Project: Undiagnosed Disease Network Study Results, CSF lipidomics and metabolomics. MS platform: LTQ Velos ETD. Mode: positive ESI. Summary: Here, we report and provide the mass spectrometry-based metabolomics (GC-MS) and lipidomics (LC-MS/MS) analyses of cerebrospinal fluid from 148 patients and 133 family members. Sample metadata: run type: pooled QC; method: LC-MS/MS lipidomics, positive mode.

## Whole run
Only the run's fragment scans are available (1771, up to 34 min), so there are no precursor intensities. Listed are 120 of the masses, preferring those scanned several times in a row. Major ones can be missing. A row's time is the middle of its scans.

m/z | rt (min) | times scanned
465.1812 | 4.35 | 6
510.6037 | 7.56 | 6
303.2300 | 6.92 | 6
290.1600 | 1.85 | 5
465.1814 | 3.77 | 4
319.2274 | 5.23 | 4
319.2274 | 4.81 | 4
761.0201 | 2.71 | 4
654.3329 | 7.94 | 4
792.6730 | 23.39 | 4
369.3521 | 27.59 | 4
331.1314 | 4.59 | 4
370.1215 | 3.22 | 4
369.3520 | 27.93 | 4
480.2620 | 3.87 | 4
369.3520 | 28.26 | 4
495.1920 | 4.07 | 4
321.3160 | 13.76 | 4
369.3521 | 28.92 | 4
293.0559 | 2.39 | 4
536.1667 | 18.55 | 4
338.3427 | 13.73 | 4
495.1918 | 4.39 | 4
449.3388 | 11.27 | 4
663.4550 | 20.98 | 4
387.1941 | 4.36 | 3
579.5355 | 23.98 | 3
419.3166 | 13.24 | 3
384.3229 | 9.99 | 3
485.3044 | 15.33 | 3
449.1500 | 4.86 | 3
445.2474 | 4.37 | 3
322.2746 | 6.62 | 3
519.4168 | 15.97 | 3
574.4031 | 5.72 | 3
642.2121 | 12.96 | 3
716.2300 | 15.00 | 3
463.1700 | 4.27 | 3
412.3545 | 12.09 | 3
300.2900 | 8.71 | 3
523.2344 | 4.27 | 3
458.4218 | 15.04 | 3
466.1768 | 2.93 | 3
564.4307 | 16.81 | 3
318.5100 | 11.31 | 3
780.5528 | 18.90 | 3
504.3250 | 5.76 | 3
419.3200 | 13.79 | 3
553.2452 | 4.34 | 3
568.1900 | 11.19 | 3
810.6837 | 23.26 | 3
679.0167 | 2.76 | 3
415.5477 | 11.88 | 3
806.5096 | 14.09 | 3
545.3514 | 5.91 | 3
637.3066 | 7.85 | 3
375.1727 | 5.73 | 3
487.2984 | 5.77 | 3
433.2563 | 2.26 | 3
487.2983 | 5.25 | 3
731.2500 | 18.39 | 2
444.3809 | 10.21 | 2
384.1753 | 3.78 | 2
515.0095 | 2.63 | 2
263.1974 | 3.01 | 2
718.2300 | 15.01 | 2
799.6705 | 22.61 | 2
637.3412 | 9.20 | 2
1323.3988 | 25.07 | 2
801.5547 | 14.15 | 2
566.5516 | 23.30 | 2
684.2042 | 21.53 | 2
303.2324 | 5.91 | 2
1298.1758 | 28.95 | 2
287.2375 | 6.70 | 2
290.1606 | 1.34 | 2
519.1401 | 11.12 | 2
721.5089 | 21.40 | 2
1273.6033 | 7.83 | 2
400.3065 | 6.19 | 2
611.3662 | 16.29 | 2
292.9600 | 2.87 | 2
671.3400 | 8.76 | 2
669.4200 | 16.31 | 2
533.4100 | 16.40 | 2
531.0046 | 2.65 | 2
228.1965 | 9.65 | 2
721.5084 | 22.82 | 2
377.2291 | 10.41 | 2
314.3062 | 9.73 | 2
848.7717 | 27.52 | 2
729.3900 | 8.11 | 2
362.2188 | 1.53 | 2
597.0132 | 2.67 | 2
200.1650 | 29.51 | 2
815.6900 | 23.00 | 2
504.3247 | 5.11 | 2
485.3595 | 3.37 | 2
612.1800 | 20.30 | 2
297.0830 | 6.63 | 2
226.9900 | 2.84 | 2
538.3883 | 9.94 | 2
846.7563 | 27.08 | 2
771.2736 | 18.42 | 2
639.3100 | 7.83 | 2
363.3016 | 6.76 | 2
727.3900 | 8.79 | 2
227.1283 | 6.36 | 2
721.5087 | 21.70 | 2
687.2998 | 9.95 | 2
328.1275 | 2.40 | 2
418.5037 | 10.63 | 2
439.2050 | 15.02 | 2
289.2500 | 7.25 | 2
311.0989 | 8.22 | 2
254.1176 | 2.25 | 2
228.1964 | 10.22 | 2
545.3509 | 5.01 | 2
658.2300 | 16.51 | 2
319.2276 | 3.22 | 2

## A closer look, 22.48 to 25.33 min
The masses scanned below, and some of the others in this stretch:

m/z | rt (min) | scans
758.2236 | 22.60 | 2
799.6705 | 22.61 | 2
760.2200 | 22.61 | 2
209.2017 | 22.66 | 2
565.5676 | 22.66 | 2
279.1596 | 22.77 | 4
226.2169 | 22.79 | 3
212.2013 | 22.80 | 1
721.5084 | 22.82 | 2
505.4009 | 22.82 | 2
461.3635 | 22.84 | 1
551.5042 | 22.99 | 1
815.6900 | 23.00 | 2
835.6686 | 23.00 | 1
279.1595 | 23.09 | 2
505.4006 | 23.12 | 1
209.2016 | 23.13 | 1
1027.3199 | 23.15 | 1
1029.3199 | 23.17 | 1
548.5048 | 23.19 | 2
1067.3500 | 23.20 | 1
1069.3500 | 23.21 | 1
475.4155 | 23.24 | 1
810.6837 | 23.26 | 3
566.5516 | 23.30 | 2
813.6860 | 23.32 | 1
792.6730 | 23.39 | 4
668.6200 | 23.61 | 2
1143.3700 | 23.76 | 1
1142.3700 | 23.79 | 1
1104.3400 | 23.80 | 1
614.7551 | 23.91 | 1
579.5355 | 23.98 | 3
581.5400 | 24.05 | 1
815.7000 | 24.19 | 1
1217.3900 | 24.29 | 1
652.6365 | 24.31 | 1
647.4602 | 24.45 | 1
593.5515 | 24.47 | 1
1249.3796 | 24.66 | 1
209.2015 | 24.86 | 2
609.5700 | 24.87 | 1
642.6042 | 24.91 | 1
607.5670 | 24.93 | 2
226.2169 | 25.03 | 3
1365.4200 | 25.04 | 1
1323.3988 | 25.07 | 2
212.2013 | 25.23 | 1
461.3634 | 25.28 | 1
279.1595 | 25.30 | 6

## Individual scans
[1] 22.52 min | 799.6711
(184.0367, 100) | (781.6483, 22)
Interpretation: C46H92N2O6P+; most likely C46H91N2O6P as [M+H]+. No structure assigned. This scan alone may not settle the call. Estimated probability 0.78.
Assigned peaks:
- 184.0367 C4H11NO5P+

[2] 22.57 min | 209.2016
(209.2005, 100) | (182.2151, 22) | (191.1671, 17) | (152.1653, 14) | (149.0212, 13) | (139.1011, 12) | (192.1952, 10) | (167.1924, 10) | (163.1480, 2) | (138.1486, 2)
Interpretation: Ion formula C13H25N2+; adduct and structure open. This scan alone may not settle the call.

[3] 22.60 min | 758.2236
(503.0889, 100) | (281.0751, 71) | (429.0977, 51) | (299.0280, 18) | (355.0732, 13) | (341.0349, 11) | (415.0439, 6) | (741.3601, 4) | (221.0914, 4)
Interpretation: Likely siloxane background ion. This scan alone may not settle the call. Estimated probability 0.93.

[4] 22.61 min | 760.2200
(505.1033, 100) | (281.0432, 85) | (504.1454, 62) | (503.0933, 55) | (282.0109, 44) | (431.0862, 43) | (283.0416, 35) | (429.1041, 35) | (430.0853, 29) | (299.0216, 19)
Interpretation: Likely siloxane background ion. This scan alone may not settle the call. Estimated probability 0.93.

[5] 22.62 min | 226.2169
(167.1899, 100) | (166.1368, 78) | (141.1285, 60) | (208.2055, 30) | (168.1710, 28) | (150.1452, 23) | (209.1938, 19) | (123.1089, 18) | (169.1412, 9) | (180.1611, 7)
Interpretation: Ion formula probably C14H28NO+. This scan alone may not settle the call.

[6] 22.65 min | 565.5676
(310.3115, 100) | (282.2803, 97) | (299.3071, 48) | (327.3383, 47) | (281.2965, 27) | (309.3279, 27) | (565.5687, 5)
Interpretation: Likely N-[2-(hexadecanoylamino)ethyl]octadecanamide, CCCCCCCCCCCCCCCCCC(=O)NCCNC(=O)CCCCCCCCCCCCCCC or a close isomer (C36H72N2O2, [M+H]+). Estimated probability 0.73.
Assigned peaks:
- 281.2965 C18H37N2+
- 282.2803 C18H36NO+
- 299.3071 C18H39N2O+
- 309.3279 C20H41N2+
- 310.3115 C20H40NO+
- 327.3383 C20H43N2O+
- 565.5687 C36H73N2O2+ (precursor)

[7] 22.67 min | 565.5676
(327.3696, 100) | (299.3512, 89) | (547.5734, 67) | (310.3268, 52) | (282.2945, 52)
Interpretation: Ion formula probably C36H73N2O2+. This scan alone may not settle the call. Much of the strong signal is not assigned to this ion.

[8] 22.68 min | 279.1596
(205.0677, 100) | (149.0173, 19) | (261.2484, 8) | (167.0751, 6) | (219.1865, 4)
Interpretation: Ion formula C16H23O4+; adduct and structure open. This scan alone may not settle the call. Much of the strong signal is not assigned to this ion.

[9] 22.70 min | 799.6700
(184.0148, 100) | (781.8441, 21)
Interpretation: Ion formula C46H92N2O6P+; adduct and structure open. This scan alone may not settle the call.

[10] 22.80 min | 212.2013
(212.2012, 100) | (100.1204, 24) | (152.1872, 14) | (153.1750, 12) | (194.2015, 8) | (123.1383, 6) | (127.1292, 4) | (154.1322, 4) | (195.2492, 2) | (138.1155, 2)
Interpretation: Ion formula probably C13H26NO+. This scan alone may not settle the call.

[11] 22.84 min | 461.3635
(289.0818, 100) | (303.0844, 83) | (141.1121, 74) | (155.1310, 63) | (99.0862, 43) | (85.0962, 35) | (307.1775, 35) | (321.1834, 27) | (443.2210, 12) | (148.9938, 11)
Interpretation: Ion formula C29H49O4+; adduct and structure open. This scan alone may not settle the call. Much of the strong signal is not assigned to this ion.

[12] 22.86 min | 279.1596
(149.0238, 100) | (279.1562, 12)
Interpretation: C16H23O4+; most likely C16H22O4 as [M+H]+. No structure assigned. Estimated probability 0.82. Likely class: Benzene and substituted derivatives.
Structure candidates for C16H22O4 [M+H]+, most likely first:
- Dibutyl phthalate, CCCCOC(=O)c1ccccc1C(=O)OCCCC (0.35)
- Diisobutyl phthalate, CC(C)COC(=O)c1ccccc1C(=O)OCC(C)C (0.06)
- Octyl hydrogen phthalate, CCCCCCCCOC(=O)c1ccccc1C(=O)O (0.06)
- other (0.53)
Assigned peaks:
- 149.0238 C8H5O3+

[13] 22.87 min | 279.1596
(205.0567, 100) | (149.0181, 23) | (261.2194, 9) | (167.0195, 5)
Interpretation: Ion formula C16H23O4+; adduct and structure open. This scan alone may not settle the call. Much of the strong signal is not assigned to this ion.

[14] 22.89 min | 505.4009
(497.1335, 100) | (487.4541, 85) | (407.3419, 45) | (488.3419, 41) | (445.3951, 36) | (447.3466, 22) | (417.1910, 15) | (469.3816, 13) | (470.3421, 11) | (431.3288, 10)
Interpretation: Ion formula probably C30H53N2O4+. This scan alone may not settle the call.

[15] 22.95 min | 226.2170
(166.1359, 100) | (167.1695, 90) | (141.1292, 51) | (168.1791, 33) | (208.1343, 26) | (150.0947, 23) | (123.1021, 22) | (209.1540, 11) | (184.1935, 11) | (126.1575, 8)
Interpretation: Ion formula probably C14H28NO+.

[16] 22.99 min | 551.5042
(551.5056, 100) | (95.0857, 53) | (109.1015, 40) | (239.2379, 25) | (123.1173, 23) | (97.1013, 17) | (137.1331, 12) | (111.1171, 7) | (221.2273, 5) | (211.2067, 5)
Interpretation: Ion formula C35H67O4+; adduct and structure open. Estimated probability 1.00. Likely class: Glycerolipids.
Assigned peaks:
- 95.0857 C7H11+
- 97.1013 C7H13+
- 109.1015 C8H13+
- 111.1171 C8H15+
- 123.1173 C9H15+
- 137.1331 C10H17+
- 211.2067 C14H27O+
- 221.2273 C16H29+
- 239.2379 C16H31O+
- 551.5056 C35H67O4+ (precursor)

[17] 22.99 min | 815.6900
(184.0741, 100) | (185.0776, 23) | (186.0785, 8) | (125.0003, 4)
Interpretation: A weak lead: SM 42:2;O2, C47H93N2O6P, [M+H]+. What was isolated is the M+2 isotope of that ion. Estimated probability 0.69.

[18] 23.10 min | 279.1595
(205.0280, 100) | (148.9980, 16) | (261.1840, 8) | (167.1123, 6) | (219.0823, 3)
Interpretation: Ion formula C16H23O4+; adduct and structure open. This scan alone may not settle the call. Much of the strong signal is not assigned to this ion.

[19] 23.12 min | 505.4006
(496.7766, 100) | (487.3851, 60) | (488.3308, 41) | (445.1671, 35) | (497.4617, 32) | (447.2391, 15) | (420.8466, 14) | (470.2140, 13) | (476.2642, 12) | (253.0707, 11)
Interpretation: Ion formula probably C30H53N2O4+. This scan alone may not settle the call.

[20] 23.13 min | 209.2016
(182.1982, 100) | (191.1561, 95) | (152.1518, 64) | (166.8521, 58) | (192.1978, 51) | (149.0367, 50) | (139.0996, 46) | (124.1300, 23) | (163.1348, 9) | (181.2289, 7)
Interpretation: Ion formula C13H25N2+; adduct and structure open. This scan alone may not settle the call.

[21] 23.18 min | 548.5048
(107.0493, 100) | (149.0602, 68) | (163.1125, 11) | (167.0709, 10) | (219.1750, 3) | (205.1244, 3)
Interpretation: Likely Irganox 1076, CCCCCCCCCCCCCCCCCCOC(=O)CCc1cc(C(C)(C)C)c(O)c(C(C)(C)C)c1 or a close isomer (C35H62O3, [M+NH4]+). Estimated probability 0.81.
Assigned peaks:
- 107.0493 C7H7O+
- 149.0602 C9H9O2+
- 163.1125 C11H15O+
- 167.0709 C9H11O3+

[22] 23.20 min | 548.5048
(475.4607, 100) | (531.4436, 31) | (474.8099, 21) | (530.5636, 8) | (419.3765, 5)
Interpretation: Ion formula C35H66NO3+; adduct and structure open. This scan alone may not settle the call. Much of the strong signal is not assigned to this ion.

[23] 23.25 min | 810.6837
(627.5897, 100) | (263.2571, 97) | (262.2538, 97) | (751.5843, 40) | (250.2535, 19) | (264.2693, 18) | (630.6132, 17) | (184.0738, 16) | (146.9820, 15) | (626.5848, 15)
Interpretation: Ion formula C48H92NO8+; adduct and structure open.

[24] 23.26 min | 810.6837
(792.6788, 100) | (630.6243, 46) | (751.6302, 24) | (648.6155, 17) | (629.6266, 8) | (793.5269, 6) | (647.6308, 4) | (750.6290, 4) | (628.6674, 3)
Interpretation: Ion formula probably C48H92NO8+. This scan alone may not settle the call.

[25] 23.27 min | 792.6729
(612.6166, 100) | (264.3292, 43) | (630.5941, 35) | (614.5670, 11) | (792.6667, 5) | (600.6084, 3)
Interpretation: Ion formula probably C48H90NO7+.

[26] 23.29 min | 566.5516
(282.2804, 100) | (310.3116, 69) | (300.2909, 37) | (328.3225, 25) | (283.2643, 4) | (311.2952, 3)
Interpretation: C36H72NO3+; most likely C36H71NO3 as [M+H]+. No structure assigned. Estimated probability 0.99.
Structure candidates for C36H71NO3 [M+H]+, most likely first:
- N-hexadecanoyl-N-(2-hydroxyethyl)octadecanamide, CCCCCCCCCCCCCCCCCC(=O)N(CCO)C(=O)CCCCCCCCCCCCCCC (0.06)
- CCCCCCCCCCCCCCCCCC(=O)NCCOC(=O)CCCCCCCCCCCCCCC (in silico) (0.03)
- CCCCCCCCCCCCCCCCCC(=O)OCCNC(=O)CCCCCCCCCCCCCCC (in silico) (0.03)
- other (0.88)
Assigned peaks:
- 282.2804 C18H36NO+
- 283.2643 C18H35O2+
- 300.2909 C18H38NO2+
- 310.3116 C20H40NO+
- 328.3225 C20H42NO2+

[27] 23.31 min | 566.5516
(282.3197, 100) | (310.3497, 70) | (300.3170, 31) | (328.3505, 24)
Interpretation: Ion formula C36H72NO3+; adduct and structure open. This scan alone may not settle the call. Much of the strong signal is not assigned to this ion.

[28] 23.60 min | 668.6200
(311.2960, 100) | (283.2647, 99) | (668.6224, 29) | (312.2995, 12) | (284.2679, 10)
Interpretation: Ion formula probably C41H82NO5+.
Assigned peaks:
- 283.2647 C18H35O2+
- 311.2960 C20H39O2+
- 668.6224 C41H82NO5+ (precursor)

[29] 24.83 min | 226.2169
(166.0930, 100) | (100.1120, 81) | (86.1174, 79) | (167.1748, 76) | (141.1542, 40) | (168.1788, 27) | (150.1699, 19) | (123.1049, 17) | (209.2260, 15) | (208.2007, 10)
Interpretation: Ion formula probably C14H28NO+. This scan alone may not settle the call.

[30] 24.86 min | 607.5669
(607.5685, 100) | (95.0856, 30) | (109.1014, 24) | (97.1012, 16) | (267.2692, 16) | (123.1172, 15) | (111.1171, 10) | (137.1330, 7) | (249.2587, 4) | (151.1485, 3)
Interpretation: Ion formula C39H75O4+; adduct and structure open. Estimated probability 1.00. Likely class: Glycerolipids.
Assigned peaks:
- 95.0856 C7H11+
- 97.1012 C7H13+
- 109.1014 C8H13+
- 111.1171 C8H15+
- 123.1172 C9H15+
- 137.1330 C10H17+
- 151.1485 C11H19+
- 249.2587 C18H33+
- 267.2692 C18H35O+
- 607.5685 C39H75O4+ (precursor)

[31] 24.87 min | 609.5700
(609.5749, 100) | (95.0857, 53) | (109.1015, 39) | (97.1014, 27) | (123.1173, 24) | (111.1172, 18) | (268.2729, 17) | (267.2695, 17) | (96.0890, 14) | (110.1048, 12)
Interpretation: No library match. Formula: undetermined. Low-mass fragments fit 123.1173 C9H15+, 111.1172 C8H15+, 109.1015 C8H13+, 97.1014 C7H13+, 95.0857 C7H11+.

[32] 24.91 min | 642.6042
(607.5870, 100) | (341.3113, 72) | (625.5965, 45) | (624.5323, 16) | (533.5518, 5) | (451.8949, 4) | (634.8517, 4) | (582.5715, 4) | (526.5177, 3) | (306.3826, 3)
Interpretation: Ion formula probably C39H80NO5+.

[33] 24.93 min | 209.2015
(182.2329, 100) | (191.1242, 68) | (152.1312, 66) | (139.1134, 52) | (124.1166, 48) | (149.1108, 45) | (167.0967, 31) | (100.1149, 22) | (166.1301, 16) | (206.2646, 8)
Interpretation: Ion formula C13H25N2+; adduct and structure open. This scan alone may not settle the call.

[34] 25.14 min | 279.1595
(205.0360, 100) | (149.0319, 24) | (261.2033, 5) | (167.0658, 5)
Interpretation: Ion formula C16H23O4+; adduct and structure open. This scan alone may not settle the call. Much of the strong signal is not assigned to this ion.

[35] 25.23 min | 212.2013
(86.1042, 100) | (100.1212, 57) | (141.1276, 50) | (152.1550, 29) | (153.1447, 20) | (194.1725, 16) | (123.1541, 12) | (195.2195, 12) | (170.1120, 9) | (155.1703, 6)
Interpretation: Ion formula probably C13H26NO+.

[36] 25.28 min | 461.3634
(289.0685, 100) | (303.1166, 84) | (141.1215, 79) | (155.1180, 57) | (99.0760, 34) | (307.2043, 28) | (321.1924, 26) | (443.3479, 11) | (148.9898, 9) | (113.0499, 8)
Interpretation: Ion formula C29H49O4+; adduct and structure open. This scan alone may not settle the call. Much of the strong signal is not assigned to this ion.

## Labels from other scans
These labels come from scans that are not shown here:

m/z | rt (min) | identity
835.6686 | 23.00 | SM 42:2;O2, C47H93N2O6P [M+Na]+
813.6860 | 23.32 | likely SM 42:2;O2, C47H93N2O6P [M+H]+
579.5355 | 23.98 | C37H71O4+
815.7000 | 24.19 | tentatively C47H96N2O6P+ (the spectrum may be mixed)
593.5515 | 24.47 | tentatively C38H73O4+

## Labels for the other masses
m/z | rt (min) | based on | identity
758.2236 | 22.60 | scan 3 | probably a siloxane background ion
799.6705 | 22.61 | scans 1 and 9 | probably C46H91N2O6P [M+H]+
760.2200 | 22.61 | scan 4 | probably a siloxane background ion
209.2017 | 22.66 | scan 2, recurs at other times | probably C13H25N2+ (perhaps background, or a peak's tail)
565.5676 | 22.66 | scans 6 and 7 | likely N-[2-(hexadecanoylamino)ethyl]octadecanamide or an isomer, C36H72N2O2 [M+H]+, usually a lab contaminant
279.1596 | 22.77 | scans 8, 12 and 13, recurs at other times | probably C16H22O4 [M+H]+ (perhaps background, or a peak's tail)
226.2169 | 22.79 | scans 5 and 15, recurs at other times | tentatively C14H28NO+ (perhaps background, or a peak's tail)
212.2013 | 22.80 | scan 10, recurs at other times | tentatively C13H26NO+ (perhaps background, or a peak's tail)
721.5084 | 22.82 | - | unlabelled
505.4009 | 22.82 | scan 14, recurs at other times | tentatively C30H53N2O4+ (perhaps background, or a peak's tail)
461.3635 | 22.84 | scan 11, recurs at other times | probably C29H49O4+ (the spectrum may be mixed) (perhaps background, or a peak's tail)
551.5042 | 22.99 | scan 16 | C35H67O4+
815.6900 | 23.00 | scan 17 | perhaps an isotope peak of C47H94N2O6P+
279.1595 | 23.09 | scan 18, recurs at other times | probably C16H23O4+ (the spectrum may be mixed) (perhaps background, or a peak's tail)
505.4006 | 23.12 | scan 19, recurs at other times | tentatively C30H53N2O4+ (perhaps background, or a peak's tail)
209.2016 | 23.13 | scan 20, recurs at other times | probably C13H25N2+ (perhaps background, or a peak's tail)
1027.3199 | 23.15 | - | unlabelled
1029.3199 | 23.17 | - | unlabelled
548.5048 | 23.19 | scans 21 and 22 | likely Irganox 1076 or an isomer, C35H62O3 [M+NH4]+, usually a lab contaminant
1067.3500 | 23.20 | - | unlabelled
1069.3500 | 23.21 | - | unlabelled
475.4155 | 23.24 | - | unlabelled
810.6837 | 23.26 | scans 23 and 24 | probably C48H92NO8+
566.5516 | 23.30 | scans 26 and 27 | probably C36H71NO3 [M+H]+
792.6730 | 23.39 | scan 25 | tentatively C48H90NO7+
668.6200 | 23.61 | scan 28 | tentatively C41H82NO5+
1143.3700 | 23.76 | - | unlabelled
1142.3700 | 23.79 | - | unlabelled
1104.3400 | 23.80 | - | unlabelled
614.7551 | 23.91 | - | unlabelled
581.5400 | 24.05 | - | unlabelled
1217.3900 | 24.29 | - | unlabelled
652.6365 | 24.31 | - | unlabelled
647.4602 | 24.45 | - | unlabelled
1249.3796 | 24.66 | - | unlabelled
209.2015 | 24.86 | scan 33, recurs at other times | probably C13H25N2+ (perhaps background, or a peak's tail)
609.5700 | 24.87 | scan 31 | unlabelled
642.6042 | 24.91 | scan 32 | tentatively C39H80NO5+
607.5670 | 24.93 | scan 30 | C39H75O4+
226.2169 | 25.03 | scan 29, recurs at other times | tentatively C14H28NO+ (perhaps background, or a peak's tail)
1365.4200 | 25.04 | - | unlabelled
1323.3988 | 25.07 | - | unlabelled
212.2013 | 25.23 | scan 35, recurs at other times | tentatively C13H26NO+ (perhaps background, or a peak's tail)
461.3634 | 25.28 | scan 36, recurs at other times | probably C29H49O4+ (the spectrum may be mixed) (perhaps background, or a peak's tail)
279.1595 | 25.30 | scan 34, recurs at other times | probably C16H23O4+ (the spectrum may be mixed) (perhaps background, or a peak's tail)